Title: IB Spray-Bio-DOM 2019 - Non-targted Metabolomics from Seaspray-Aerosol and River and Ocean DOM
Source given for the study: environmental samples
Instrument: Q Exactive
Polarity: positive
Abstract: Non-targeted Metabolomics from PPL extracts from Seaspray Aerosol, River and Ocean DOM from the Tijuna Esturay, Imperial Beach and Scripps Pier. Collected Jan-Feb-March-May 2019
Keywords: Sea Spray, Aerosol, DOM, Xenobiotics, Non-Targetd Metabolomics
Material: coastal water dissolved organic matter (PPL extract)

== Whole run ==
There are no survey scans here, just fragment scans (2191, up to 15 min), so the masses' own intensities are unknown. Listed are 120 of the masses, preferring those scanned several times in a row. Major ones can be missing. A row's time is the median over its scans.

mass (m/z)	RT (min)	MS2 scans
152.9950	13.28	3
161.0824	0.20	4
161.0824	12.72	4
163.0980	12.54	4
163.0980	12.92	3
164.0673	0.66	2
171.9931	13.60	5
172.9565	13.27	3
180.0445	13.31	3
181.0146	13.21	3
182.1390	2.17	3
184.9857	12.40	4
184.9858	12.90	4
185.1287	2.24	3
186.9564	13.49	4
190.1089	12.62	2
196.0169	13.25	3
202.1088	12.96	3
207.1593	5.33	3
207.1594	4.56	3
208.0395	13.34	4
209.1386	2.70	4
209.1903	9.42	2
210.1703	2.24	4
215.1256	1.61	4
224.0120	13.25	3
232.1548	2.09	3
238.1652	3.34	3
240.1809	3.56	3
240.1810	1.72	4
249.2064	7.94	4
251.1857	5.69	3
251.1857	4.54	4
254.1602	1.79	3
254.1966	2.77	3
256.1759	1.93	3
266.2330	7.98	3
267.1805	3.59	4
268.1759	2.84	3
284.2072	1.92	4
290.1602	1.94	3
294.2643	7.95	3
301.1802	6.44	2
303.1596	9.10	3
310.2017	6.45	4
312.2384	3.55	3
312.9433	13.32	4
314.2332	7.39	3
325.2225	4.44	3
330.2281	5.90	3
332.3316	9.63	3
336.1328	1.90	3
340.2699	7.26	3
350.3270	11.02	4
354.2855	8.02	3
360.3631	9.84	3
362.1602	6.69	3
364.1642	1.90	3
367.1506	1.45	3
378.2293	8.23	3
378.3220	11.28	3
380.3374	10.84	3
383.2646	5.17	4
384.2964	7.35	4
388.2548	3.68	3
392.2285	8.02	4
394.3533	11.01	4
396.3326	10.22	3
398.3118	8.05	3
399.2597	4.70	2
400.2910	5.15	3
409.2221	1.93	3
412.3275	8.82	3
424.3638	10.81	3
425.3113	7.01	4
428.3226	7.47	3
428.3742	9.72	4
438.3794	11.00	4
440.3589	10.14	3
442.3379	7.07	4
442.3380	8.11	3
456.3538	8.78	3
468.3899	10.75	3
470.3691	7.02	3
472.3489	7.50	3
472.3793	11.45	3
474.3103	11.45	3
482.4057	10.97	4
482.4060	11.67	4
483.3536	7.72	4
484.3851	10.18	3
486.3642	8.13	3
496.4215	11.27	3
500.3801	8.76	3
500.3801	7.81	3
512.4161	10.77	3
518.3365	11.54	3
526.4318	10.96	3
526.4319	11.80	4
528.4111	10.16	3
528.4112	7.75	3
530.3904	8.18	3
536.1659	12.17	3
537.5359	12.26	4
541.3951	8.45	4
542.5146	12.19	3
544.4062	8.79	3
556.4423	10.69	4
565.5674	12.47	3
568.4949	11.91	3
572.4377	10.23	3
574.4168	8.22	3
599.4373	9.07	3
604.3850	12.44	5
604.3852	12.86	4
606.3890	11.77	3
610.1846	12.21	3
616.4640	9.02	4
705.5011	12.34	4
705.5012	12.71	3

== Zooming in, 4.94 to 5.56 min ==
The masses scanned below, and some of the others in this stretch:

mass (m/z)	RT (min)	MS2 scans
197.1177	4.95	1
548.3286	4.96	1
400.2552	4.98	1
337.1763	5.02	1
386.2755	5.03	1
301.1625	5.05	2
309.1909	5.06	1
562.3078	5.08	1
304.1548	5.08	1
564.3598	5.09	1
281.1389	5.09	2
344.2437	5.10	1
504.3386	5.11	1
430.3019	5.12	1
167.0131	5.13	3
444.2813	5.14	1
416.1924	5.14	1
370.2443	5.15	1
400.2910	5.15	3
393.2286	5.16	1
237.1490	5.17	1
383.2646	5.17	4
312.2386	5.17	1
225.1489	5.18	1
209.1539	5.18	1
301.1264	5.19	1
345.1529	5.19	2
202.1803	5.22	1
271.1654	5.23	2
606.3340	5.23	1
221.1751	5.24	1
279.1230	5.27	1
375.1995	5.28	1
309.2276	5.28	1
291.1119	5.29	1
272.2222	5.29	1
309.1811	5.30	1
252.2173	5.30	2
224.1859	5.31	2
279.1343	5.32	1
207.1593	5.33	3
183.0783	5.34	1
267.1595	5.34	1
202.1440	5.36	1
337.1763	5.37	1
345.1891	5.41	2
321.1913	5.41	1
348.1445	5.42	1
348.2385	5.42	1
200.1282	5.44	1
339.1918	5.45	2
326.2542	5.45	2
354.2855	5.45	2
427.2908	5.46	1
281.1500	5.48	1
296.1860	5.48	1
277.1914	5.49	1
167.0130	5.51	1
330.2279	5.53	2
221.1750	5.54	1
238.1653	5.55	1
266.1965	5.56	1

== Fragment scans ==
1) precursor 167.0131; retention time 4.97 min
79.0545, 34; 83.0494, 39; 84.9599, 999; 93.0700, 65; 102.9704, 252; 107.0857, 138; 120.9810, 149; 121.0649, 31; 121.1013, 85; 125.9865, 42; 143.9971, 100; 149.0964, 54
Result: Likely inorganic or metal-containing ion.

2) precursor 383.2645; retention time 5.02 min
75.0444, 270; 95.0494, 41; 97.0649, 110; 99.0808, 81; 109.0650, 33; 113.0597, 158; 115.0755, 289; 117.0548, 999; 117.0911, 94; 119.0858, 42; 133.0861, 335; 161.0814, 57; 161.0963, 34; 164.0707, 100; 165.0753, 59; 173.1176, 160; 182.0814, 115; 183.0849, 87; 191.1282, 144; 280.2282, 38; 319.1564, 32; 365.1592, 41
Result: Tentative composition C18H39O8+. The call may need more than this one scan.
Peak formulas, by exact mass:
m/z 191.1282 C9H19O4+
m/z 173.1176 C9H17O3+
m/z 165.0753 C6H13O5+
m/z 161.0814 C7H13O4+
m/z 133.0861 C6H13O3+
m/z 119.0858 C9H11+
m/z 117.0911 C6H13O2+
m/z 117.0548 C5H9O3+
m/z 115.0755 C6H11O2+
m/z 113.0597 C6H9O2+
m/z 99.0808 C6H11O+
m/z 97.0649 C6H9O+
m/z 95.0494 C6H7O+
m/z 75.0444 C3H7O2+

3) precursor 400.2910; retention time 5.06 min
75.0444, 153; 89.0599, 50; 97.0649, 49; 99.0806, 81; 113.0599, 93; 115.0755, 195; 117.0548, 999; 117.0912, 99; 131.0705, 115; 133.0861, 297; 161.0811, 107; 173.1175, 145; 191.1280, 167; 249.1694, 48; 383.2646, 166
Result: Ion C18H42NO8+, likely [M+NH4]+ of C18H38O8; structure open. Class: Organooxygen compounds.
Peak formulas, by exact mass:
m/z 383.2646 C18H39O8+ (loss of NH3)
m/z 191.1280 C9H19O4+
m/z 173.1175 C9H17O3+
m/z 161.0811 C7H13O4+
m/z 133.0861 C6H13O3+
m/z 131.0705 C6H11O3+
m/z 117.0912 C6H13O2+
m/z 117.0548 C5H9O3+
m/z 115.0755 C6H11O2+
m/z 113.0599 C6H9O2+
m/z 99.0806 C6H11O+
m/z 97.0649 C6H9O+
m/z 89.0599 C4H9O2+
m/z 75.0444 C3H7O2+

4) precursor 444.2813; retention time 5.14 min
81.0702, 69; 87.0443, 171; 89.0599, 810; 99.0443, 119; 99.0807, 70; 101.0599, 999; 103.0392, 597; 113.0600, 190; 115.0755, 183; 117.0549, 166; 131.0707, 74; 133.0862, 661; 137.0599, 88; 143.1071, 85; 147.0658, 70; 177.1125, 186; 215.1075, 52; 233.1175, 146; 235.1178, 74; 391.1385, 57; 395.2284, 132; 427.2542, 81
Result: Ion C19H42NO10+, likely [M+NH4]+ of C19H38O10; structure open.
Peak formulas, by exact mass:
m/z 427.2542 C19H39O10+ (loss of NH3)
m/z 395.2284 C18H35O9+
m/z 235.1178 C10H19O6+
m/z 233.1175 C14H17O3+
m/z 215.1075 C14H15O2+
m/z 177.1125 C8H17O4+
m/z 147.0658 C6H11O4+
m/z 143.1071 C8H15O2+
m/z 137.0599 C8H9O2+
m/z 133.0862 C6H13O3+
m/z 131.0707 C6H11O3+
m/z 117.0549 C5H9O3+
m/z 115.0755 C6H11O2+
m/z 113.0600 C6H9O2+
m/z 103.0392 C4H7O3+
m/z 101.0599 C5H9O2+
m/z 99.0807 C6H11O+
m/z 99.0443 C5H7O2+
m/z 89.0599 C4H9O2+
m/z 87.0443 C4H7O2+
m/z 81.0702 C6H9+

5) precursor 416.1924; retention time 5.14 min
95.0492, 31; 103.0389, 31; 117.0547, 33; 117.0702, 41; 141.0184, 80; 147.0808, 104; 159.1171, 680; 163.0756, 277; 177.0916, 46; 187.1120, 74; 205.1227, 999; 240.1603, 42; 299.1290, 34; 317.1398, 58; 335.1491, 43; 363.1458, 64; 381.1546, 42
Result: Ion C19H30NO9+, likely [M+NH4]+ of C19H26O9; structure open.
Peak formulas, by exact mass:
m/z 381.1546 C19H25O8+ (loss of H2O + NH3)
m/z 335.1491 C18H23O6+
m/z 317.1398 C18H21O5+
m/z 240.1603 C13H22NO3+
m/z 205.1227 C13H17O2+
m/z 187.1120 C13H15O+
m/z 177.0916 C11H13O2+
m/z 163.0756 C10H11O2+
m/z 159.1171 C12H15+
m/z 147.0808 C10H11O+
m/z 141.0184 C6H5O4+
m/z 117.0702 C9H9+

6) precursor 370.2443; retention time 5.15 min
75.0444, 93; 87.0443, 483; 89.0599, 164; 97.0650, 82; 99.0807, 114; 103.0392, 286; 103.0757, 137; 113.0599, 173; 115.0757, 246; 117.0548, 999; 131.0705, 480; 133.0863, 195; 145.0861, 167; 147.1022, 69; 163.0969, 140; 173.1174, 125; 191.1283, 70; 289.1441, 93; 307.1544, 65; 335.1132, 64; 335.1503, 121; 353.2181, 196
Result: Ion C16H36NO8+, likely [M+NH4]+ of C16H32O8; structure open.
Peak formulas, by exact mass:
m/z 353.2181 C16H33O8+ (loss of NH3)
m/z 191.1283 C9H19O4+
m/z 173.1174 C9H17O3+
m/z 163.0969 C7H15O4+
m/z 147.1022 C7H15O3+
m/z 145.0861 C7H13O3+
m/z 133.0863 C6H13O3+
m/z 131.0705 C6H11O3+
m/z 117.0548 C5H9O3+
m/z 115.0757 C6H11O2+
m/z 113.0599 C6H9O2+
m/z 103.0757 C5H11O2+
m/z 103.0392 C4H7O3+
m/z 99.0807 C6H11O+
m/z 97.0650 C6H9O+
m/z 89.0599 C4H9O2+
m/z 87.0443 C4H7O2+
m/z 75.0444 C3H7O2+

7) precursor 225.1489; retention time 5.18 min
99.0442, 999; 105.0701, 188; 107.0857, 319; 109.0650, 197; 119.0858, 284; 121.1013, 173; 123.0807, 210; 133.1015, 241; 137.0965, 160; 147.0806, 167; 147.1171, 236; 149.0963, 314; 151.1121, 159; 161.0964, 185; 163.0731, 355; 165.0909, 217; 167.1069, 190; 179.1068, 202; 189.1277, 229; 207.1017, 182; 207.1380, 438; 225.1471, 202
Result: Ion C13H21O3+, likely [M+H]+ of C13H20O3; structure open.
Peak formulas, by exact mass:
m/z 225.1471 precursor
m/z 207.1380 C13H19O2+ (loss of H2O)
m/z 189.1277 C13H17O+ (loss of 2 H2O)
m/z 179.1068 C11H15O2+ (loss of C2H6O)
m/z 167.1069 C10H15O2+ (loss of C3H6O)
m/z 165.0909 C10H13O2+ (loss of C3H8O)
m/z 161.0964 C11H13O+
m/z 151.1121 C10H15O+ (loss of C3H6O2)
m/z 149.0963 C10H13O+ (loss of C3H8O2)
m/z 147.1171 C11H15+ (loss of C2H6O3)
m/z 147.0806 C10H11O+
m/z 137.0965 C9H13O+ (loss of C4H8O2)
m/z 133.1015 C10H13+ (loss of C3H8O3)
m/z 123.0807 C8H11O+
m/z 121.1013 C9H13+
m/z 119.0858 C9H11+
m/z 109.0650 C7H9O+
m/z 107.0857 C8H11+
m/z 105.0701 C8H9+
m/z 99.0442 C5H7O2+

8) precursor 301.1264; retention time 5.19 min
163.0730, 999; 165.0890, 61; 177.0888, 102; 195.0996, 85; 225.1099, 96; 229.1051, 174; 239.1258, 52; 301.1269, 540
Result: Formula candidates: C12H22NaO7+ 0.22. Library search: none.

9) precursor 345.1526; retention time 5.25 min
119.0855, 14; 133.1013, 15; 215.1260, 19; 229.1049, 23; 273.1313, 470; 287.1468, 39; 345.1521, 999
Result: Tentative composition C14H26NaO8+.
Peak formulas, by exact mass:
m/z 345.1521 precursor
m/z 287.1468 C12H24NaO6+ (loss of C2H2O2)
m/z 273.1313 C11H22NaO6+ (loss of C3H4O2)
m/z 229.1049 C9H18NaO5+

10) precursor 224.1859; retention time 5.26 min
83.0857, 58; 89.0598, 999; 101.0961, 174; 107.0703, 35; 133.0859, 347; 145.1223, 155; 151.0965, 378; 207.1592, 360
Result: Best structure, with high confidence: Triethylene glycol monobutyl ether, CCCCOCCOCCOCCO (C10H22O4, [M+NH4]+). Class: Organooxygen compounds.
Chance of each structure for C10H22O4 [M+NH4]+:
96% Triethylene glycol monobutyl ether, CCCCOCCOCCOCCO
4% none of these
Peak formulas, by exact mass:
m/z 207.1592 C10H23O4+ (loss of NH3)
m/z 151.0965 C6H15O4+ (*OCCOCCOCCO)
m/z 145.1223 C8H17O2+ (*CCOCCOCCCC)
m/z 101.0961 C6H13O+ (*CCOCCCC)
m/z 89.0598 C4H9O2+ (*CCOCCO)
m/z 83.0857 C6H11+

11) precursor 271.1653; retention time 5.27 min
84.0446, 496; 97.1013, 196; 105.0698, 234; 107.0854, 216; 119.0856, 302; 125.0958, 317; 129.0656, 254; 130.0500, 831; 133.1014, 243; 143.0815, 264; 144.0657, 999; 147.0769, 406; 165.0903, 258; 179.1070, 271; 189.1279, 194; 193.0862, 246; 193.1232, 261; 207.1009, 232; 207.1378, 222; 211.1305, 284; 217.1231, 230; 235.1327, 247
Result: Ion C13H23N2O4+, likely [M+H]+ of C13H22N2O4; structure open. Class: Carboxylic acids and derivatives.
Peak formulas, by exact mass:
m/z 193.1232 C12H17O2+ (loss of CH6N2O2)
m/z 193.0862 C11H13O3+
m/z 179.1070 C11H15O2+ (loss of C2H8N2O2)
m/z 165.0903 C10H13O2+
m/z 147.0769 C5H11N2O3+
m/z 144.0657 C6H10NO3+
m/z 143.0815 C6H11N2O2+
m/z 133.1014 C10H13+
m/z 130.0500 C5H8NO3+
m/z 129.0656 C5H9N2O2+
m/z 125.0958 C8H13O+
m/z 119.0856 C9H11+
m/z 107.0854 C8H11+
m/z 105.0698 C8H9+
m/z 97.1013 C7H13+
m/z 84.0446 C4H6NO+

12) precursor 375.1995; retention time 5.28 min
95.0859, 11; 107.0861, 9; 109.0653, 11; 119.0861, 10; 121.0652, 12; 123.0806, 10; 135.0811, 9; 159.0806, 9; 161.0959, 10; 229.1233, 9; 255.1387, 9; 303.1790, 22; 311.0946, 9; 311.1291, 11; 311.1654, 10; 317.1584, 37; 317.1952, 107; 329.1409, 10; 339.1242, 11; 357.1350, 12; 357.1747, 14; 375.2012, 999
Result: The ion is C16H32NaO8+. This ion alone may not settle the call.

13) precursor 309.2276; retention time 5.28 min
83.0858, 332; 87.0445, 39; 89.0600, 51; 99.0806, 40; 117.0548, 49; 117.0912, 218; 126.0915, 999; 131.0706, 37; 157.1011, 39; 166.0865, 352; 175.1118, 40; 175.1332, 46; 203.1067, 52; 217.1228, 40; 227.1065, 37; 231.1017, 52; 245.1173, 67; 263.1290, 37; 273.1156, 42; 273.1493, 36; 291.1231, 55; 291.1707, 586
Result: The ion is C15H33O6+. This scan alone may not settle the call. Much of the strong signal is not assigned to this ion.

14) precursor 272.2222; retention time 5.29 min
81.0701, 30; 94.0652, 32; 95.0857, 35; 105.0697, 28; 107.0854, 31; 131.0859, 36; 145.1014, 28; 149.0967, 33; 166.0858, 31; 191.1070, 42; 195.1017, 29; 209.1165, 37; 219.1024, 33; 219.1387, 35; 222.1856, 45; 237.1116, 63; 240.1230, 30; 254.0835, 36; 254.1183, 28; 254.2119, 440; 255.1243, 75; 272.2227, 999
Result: Tentative composition C15H30NO3+.
Peak formulas, by exact mass:
m/z 272.2227 precursor
m/z 254.2119 C15H28NO2+ (loss of H2O)
m/z 222.1856 C14H24NO+
m/z 149.0967 C10H13O+
m/z 145.1014 C11H13+
m/z 131.0859 C10H11+
m/z 107.0854 C8H11+
m/z 105.0697 C8H9+
m/z 95.0857 C7H11+
m/z 94.0652 C6H8N+
m/z 81.0701 C6H9+

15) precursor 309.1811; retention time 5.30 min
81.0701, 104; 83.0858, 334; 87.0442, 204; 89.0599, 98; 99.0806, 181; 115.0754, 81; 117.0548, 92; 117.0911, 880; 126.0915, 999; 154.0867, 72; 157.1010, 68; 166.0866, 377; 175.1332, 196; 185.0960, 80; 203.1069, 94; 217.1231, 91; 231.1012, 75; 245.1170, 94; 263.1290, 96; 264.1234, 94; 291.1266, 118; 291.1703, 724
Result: The ion is C16H25N2O4+.
Peak formulas, by exact mass:
m/z 291.1703 C16H23N2O3+ (loss of H2O)
m/z 264.1234 C14H18NO4+ (loss of C2H7N)
m/z 263.1290 C15H19O4+ (loss of CH6N2)
m/z 245.1170 C15H17O3+
m/z 231.1012 C14H15O3+
m/z 217.1231 C14H17O2+ (loss of C2H8N2O2)
m/z 203.1069 C13H15O2+
m/z 185.0960 C13H13O+
m/z 175.1332 C9H19O3+
m/z 166.0866 C9H12NO2+
m/z 157.1010 C12H13+
m/z 154.0867 C8H12NO2+
m/z 126.0915 C7H12NO+
m/z 117.0911 C6H13O2+
m/z 117.0548 C5H9O3+
m/z 115.0754 C6H11O2+
m/z 99.0806 C6H11O+
m/z 87.0442 C4H7O2+
m/z 83.0858 C6H11+
m/z 81.0701 C6H9+

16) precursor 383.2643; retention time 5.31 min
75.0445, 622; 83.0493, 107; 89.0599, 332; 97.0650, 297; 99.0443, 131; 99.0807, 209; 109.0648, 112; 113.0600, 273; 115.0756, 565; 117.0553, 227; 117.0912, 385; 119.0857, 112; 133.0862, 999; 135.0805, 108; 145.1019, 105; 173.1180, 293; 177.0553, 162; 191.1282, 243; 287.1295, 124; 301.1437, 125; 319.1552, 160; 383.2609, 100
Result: This mass peaks at the same time as that of scan 3, and the two masses fit one molecule, C18H38O8, as [M+NH4]+ there and [M+H]+ here. So this ion is probably C18H39O8+.
Peak formulas, by exact mass:
m/z 383.2609 precursor
m/z 191.1282 C9H19O4+
m/z 173.1180 C9H17O3+
m/z 145.1019 C11H13+
m/z 135.0805 C9H11O+
m/z 133.0862 C6H13O3+
m/z 119.0857 C9H11+
m/z 117.0912 C6H13O2+
m/z 117.0553 C5H9O3+
m/z 115.0756 C6H11O2+
m/z 113.0600 C6H9O2+
m/z 109.0648 C7H9O+
m/z 99.0807 C6H11O+
m/z 99.0443 C5H7O2+
m/z 97.0650 C6H9O+
m/z 89.0599 C4H9O2+
m/z 83.0493 C5H7O+
m/z 75.0445 C3H7O2+

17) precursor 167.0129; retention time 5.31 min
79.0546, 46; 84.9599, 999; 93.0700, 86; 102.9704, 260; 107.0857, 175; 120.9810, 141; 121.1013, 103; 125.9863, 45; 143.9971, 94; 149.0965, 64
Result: Probably not a sample metabolite as such: calcium adduct ion, CaC5H7N2O2+.

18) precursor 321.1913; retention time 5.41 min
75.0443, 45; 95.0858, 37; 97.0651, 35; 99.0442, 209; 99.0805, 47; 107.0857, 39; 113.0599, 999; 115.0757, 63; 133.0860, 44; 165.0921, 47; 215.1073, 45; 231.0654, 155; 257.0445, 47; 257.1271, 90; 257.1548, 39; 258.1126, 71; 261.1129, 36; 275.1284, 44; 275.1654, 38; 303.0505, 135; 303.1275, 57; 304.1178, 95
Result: Tentative composition C15H29O7+. This ion alone may not settle the call.
Peak formulas, by exact mass:
m/z 165.0921 C10H13O2+
m/z 133.0860 C6H13O3+
m/z 115.0757 C6H11O2+
m/z 113.0599 C6H9O2+
m/z 99.0805 C6H11O+
m/z 99.0442 C5H7O2+
m/z 75.0443 C3H7O2+

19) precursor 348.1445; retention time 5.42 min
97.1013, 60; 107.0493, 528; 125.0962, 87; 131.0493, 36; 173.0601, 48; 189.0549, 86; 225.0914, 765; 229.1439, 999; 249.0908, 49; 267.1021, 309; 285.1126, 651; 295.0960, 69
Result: Ion C18H22NO6+, likely [M+NH4]+ of C18H18O6; structure open.
Peak formulas, by exact mass:
m/z 295.0960 C18H15O4+ (loss of 2 H2O + NH3)
m/z 285.1126 C17H17O4+ (loss of CH5NO2)
m/z 267.1021 C17H15O3+
m/z 249.0908 C17H13O2+
m/z 225.0914 C15H13O2+
m/z 189.0549 C11H9O3+
m/z 173.0601 C11H9O2+
m/z 125.0962 C8H13O+
m/z 107.0493 C7H7O+
m/z 97.1013 C7H13+

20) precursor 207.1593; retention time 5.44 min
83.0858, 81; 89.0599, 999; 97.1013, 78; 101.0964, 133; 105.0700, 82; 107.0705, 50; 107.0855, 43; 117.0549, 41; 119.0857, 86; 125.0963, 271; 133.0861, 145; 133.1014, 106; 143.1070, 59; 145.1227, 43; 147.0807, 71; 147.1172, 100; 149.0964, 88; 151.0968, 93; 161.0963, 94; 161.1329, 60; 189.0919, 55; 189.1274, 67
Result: Comes out with scan 10, and the two masses fit one molecule, C10H22O4, as [M+NH4]+ there and [M+H]+ here. Likely Triethylene glycol monobutyl ether, CCCCOCCOCCOCCO or a close isomer (C10H22O4, [M+H]+). Class: Organooxygen compounds.
Chance of each structure for C10H22O4 [M+H]+:
19% Triethylene glycol monobutyl ether, CCCCOCCOCCOCCO
81% none of these
Peak formulas, by exact mass:
m/z 151.0968 C6H15O4+ (loss of C4H8)
m/z 145.1227 C8H17O2+ (loss of C2H6O2)
m/z 143.1070 C8H15O2+
m/z 133.0861 C6H13O3+ (loss of C4H10O)
m/z 125.0963 C8H13O+
m/z 119.0857 C9H11+
m/z 107.0855 C8H11+
m/z 107.0705 C4H11O3+
m/z 105.0700 C8H9+
m/z 101.0964 C6H13O+
m/z 97.1013 C7H13+
m/z 89.0599 C4H9O2+
m/z 83.0858 C6H11+

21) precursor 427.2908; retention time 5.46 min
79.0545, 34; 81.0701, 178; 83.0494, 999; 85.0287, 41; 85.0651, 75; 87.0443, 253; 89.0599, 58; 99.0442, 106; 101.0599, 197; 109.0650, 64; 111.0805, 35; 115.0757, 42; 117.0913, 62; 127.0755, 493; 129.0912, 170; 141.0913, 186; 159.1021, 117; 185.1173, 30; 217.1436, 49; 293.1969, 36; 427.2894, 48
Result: Ion C20H43O9+, likely [M+H]+ of C20H42O9; structure open.
Chance of each structure for C20H42O9 [M+H]+:
44% CC(O)COCC(COCC(C)O)(COCC(C)O)COCC(C)OCC(C)O
18% CC(O)COCC(CO)(COCC(C)OCC(C)O)COCC(C)OCC(C)O
38% none of these
Peak formulas, by exact mass:
m/z 427.2894 precursor
m/z 217.1436 C11H21O4+
m/z 159.1021 C8H15O3+
m/z 141.0913 C8H13O2+
m/z 129.0912 C7H13O2+
m/z 127.0755 C7H11O2+
m/z 117.0913 C6H13O2+
m/z 115.0757 C6H11O2+
m/z 109.0650 C7H9O+
m/z 101.0599 C5H9O2+
m/z 99.0442 C5H7O2+
m/z 89.0599 C4H9O2+
m/z 87.0443 C4H7O2+
m/z 85.0651 C5H9O+
m/z 85.0287 C4H5O2+
m/z 83.0494 C5H7O+
m/z 81.0701 C6H9+

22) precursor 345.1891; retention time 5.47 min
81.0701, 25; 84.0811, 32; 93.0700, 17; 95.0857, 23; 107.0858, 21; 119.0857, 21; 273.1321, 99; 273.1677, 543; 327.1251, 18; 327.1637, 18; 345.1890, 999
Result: Ion C15H30NaO7+, likely [M+Na]+ of C15H30O7; structure open.
Chance of each structure for C15H30O7 [M+Na]+:
10% CCCCOCCOCCOCCOCCOCCC(=O)O
10% CC(O)COC(C)COC(C)COC(C)COCCC(=O)O
7% CC(O)COC(C)COC(C)COC(C)COC(C)C(=O)O (in silico)
73% none of these
Peak formulas, by exact mass:
m/z 345.1890 precursor
m/z 273.1677 C12H26NaO5+ (loss of C3H4O2)
m/z 273.1321 C11H22NaO6+ (loss of C4H8O)
m/z 95.0857 C7H11+
m/z 81.0701 C6H9+

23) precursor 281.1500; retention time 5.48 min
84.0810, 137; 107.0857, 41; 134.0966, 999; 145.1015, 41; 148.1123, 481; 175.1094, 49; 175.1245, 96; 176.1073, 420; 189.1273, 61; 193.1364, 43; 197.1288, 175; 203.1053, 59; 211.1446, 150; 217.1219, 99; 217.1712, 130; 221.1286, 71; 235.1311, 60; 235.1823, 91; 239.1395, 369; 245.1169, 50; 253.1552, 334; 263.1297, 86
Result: The ion is C14H21N2O4+. Class: Carboxylic acids and derivatives. This scan alone may not settle the call.
Chance of each structure for C14H20N2O4 [M+H]+:
12% CC(=O)NC(CCCCn1c(C)ccc1C=O)C(=O)O (in silico)
8% CC(=O)NC1C=CC(CCC(NC(C)=O)C(=O)O)C=C1
4% CC(=O)NC(CCCCn1cccc1C(C)=O)C(=O)O (in silico)
76% none of these
Peak formulas, by exact mass:
m/z 253.1552 C13H21N2O3+ (loss of CO)
m/z 239.1395 C12H19N2O3+ (loss of C2H2O)
m/z 221.1286 C12H17N2O2+ (loss of C2H4O2)
m/z 211.1446 C11H19N2O2+ (loss of C3H2O2)
m/z 197.1288 C10H17N2O2+ (loss of C4H4O2)
m/z 189.1273 C13H17O+ (loss of CH4N2O3)
m/z 176.1073 C11H14NO+
m/z 148.1123 C10H14N+
m/z 145.1015 C11H13+
m/z 134.0966 C9H12N+
m/z 107.0857 C8H11+
m/z 84.0810 C5H10N+

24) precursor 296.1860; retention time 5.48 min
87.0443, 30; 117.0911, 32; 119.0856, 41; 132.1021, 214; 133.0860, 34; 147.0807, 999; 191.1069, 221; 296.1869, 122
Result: Ion C16H26NO4+, likely [M+H]+ of C16H25NO4; structure open. Class: Benzene and substituted derivatives.
Chance of each structure for C16H25NO4 [M+H]+:
10% Cc1cc(C)c(C(=O)OCCN(CCO)CCO)c(C)c1 (in silico)
90% none of these
Peak formulas, by exact mass:
m/z 296.1869 precursor
m/z 191.1069 C12H15O2+
m/z 147.0807 C10H11O+
m/z 132.1021 C6H14NO2+
m/z 119.0856 C9H11+

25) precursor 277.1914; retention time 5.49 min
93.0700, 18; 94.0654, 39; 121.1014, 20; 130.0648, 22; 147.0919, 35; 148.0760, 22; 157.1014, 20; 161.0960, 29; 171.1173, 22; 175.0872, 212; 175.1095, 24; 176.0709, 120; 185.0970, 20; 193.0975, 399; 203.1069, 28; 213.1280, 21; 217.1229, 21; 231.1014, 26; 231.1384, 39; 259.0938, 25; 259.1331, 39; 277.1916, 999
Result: Ion C16H25N2O2+, likely [M+H]+ of C16H24N2O2; structure open.
Peak formulas, by exact mass:
m/z 277.1916 precursor
m/z 231.1384 C15H19O2+ (loss of CH6N2)
m/z 217.1229 C14H17O2+ (loss of C2H8N2)
m/z 213.1280 C15H17O+
m/z 203.1069 C13H15O2+ (loss of C3H10N2)
m/z 193.0975 C10H13N2O2+ (loss of C6H12)
m/z 185.0970 C13H13O+
m/z 176.0709 C10H10NO2+
m/z 175.0872 C10H11N2O+
m/z 171.1173 C13H15+
m/z 161.0960 C11H13O+
m/z 157.1014 C12H13+
m/z 148.0760 C9H10NO+
m/z 147.0919 C9H11N2+
m/z 130.0648 C9H8N+
m/z 121.1014 C9H13+
m/z 94.0654 C6H8N+
m/z 93.0700 C7H9+

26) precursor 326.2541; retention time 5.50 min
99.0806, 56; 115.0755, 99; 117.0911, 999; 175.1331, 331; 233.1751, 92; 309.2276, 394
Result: Tentatively PPG (5), CC(O)COC(C)COC(C)COC(C)COC(C)CO or a related isomer (C15H32O6, [M+NH4]+). Class: Organooxygen compounds.
Chance of each structure for C15H32O6 [M+NH4]+:
33% PPG (5), CC(O)COC(C)COC(C)COC(C)COC(C)CO
22% OCCCOCCCOCCCOCCCOCCCO
6% CC(O)COCC(C)OCC(C)OCC(C)OCC(C)O (in silico)
4% CC(O)COC(C)COCC(C)OCC(C)OCC(C)O
3% CC(O)COCC(C)OC(C)COCC(C)OC(C)CO
32% none of these
Peak formulas, by exact mass:
m/z 309.2276 C15H33O6+ (loss of NH3)
m/z 233.1751 C12H25O4+
m/z 175.1331 C9H19O3+
m/z 117.0911 C6H13O2+
m/z 115.0755 C6H11O2+
m/z 99.0806 C6H11O+

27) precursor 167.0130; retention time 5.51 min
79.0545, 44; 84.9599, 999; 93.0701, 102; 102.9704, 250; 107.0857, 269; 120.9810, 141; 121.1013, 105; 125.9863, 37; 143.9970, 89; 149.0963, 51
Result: Likely inorganic or metal-containing ion. This scan alone may not settle the call.

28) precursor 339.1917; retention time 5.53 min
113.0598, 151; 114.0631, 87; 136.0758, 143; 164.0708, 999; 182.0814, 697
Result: Formula candidates: C17H27N2O5+ 0.88. The first would be C17H26N2O5 as [M+H]+. If C17H27N2O5+: assigned product ions: 182.0814 C9H12NO3+, 164.0708 C9H10NO2+, 136.0758 C8H10NO+, 113.0598 C6H9O2+. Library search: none.

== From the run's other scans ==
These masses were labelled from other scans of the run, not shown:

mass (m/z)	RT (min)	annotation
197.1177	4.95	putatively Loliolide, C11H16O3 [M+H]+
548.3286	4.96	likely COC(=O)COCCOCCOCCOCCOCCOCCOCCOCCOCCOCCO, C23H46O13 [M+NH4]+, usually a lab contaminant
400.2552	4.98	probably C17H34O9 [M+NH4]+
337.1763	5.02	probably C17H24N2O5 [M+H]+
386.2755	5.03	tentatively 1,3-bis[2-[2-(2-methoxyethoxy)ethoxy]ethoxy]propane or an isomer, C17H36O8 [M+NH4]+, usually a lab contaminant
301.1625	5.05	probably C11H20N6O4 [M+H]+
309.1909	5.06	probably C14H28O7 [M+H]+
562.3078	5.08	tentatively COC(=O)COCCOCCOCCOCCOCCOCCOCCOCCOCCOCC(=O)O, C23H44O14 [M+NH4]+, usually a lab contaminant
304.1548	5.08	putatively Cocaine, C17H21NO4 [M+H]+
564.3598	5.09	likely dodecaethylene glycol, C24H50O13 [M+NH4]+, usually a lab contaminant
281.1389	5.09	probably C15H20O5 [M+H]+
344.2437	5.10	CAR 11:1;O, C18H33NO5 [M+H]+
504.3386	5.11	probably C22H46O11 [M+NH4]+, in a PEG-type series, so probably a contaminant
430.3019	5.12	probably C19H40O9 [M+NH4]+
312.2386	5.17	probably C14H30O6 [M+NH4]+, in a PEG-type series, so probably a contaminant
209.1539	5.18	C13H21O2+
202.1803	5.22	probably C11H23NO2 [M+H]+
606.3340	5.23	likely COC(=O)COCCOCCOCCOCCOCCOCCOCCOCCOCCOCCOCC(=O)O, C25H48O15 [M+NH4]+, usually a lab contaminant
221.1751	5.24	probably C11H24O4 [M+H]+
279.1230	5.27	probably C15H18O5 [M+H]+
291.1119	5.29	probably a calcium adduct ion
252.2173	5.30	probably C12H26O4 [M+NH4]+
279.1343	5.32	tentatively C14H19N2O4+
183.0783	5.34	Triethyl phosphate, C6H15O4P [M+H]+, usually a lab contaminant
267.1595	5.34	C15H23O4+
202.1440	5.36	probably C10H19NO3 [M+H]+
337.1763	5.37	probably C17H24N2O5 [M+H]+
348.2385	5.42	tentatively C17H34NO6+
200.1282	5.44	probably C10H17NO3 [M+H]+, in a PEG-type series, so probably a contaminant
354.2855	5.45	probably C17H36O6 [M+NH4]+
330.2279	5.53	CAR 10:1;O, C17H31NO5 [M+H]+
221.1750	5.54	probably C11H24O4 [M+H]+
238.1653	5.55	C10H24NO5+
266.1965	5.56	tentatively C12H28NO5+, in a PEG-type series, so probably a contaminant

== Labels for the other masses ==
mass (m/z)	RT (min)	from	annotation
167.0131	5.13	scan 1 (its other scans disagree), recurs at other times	probably an inorganic or metal-containing ion (perhaps background, or a peak's tail)
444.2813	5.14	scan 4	probably C19H38O10 [M+NH4]+
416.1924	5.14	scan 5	probably C19H26O9 [M+NH4]+
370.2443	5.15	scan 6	probably C16H32O8 [M+NH4]+
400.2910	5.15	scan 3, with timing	probably [M+NH4]+ of the molecule that gives 383.2646 (C18H38O8)
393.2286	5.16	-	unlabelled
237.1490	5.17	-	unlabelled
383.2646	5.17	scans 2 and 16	probably C18H38O8 [M+H]+
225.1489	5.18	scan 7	probably C13H20O3 [M+H]+
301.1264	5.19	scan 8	unlabelled
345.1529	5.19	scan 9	tentatively C14H26NaO8+
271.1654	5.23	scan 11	probably C13H22N2O4 [M+H]+
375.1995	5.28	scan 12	probably C16H32NaO8+
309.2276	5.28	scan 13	probably C15H33O6+ (the spectrum may be mixed)
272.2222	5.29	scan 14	tentatively C15H30NO3+
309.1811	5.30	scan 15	C16H25N2O4+
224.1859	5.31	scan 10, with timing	probably [M+NH4]+ of the molecule that gives 207.1593 (likely Triethylene glycol monobutyl ether or an isomer), usually a lab contaminant
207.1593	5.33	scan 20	likely Triethylene glycol monobutyl ether or an isomer, C10H22O4 [M+H]+, usually a lab contaminant
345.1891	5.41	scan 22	probably C15H30O7 [M+Na]+
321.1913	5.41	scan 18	tentatively C15H29O7+
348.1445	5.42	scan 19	probably C18H18O6 [M+NH4]+
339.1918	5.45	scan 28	unlabelled
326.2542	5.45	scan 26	tentatively PPG (5) or an isomer, C15H32O6 [M+NH4]+, usually a lab contaminant
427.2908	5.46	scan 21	probably C20H42O9 [M+H]+
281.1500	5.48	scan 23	probably C14H21N2O4+
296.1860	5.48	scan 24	probably C16H25NO4 [M+H]+
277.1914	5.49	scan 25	probably C16H24N2O2 [M+H]+
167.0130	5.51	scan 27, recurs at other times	probably an inorganic or metal-containing ion (perhaps background, or a peak's tail)

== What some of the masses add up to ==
- At 5.17 min, 2 masses probably come from one molecule, C18H38O8: 383.2646 [M+H]+ and 400.2910 [M+NH4]+.
- At 5.33 min, 2 masses probably come from one molecule, likely Triethylene glycol monobutyl ether or an isomer (C10H22O4), usually a lab contaminant: 207.1593 [M+H]+ and 224.1859 [M+NH4]+.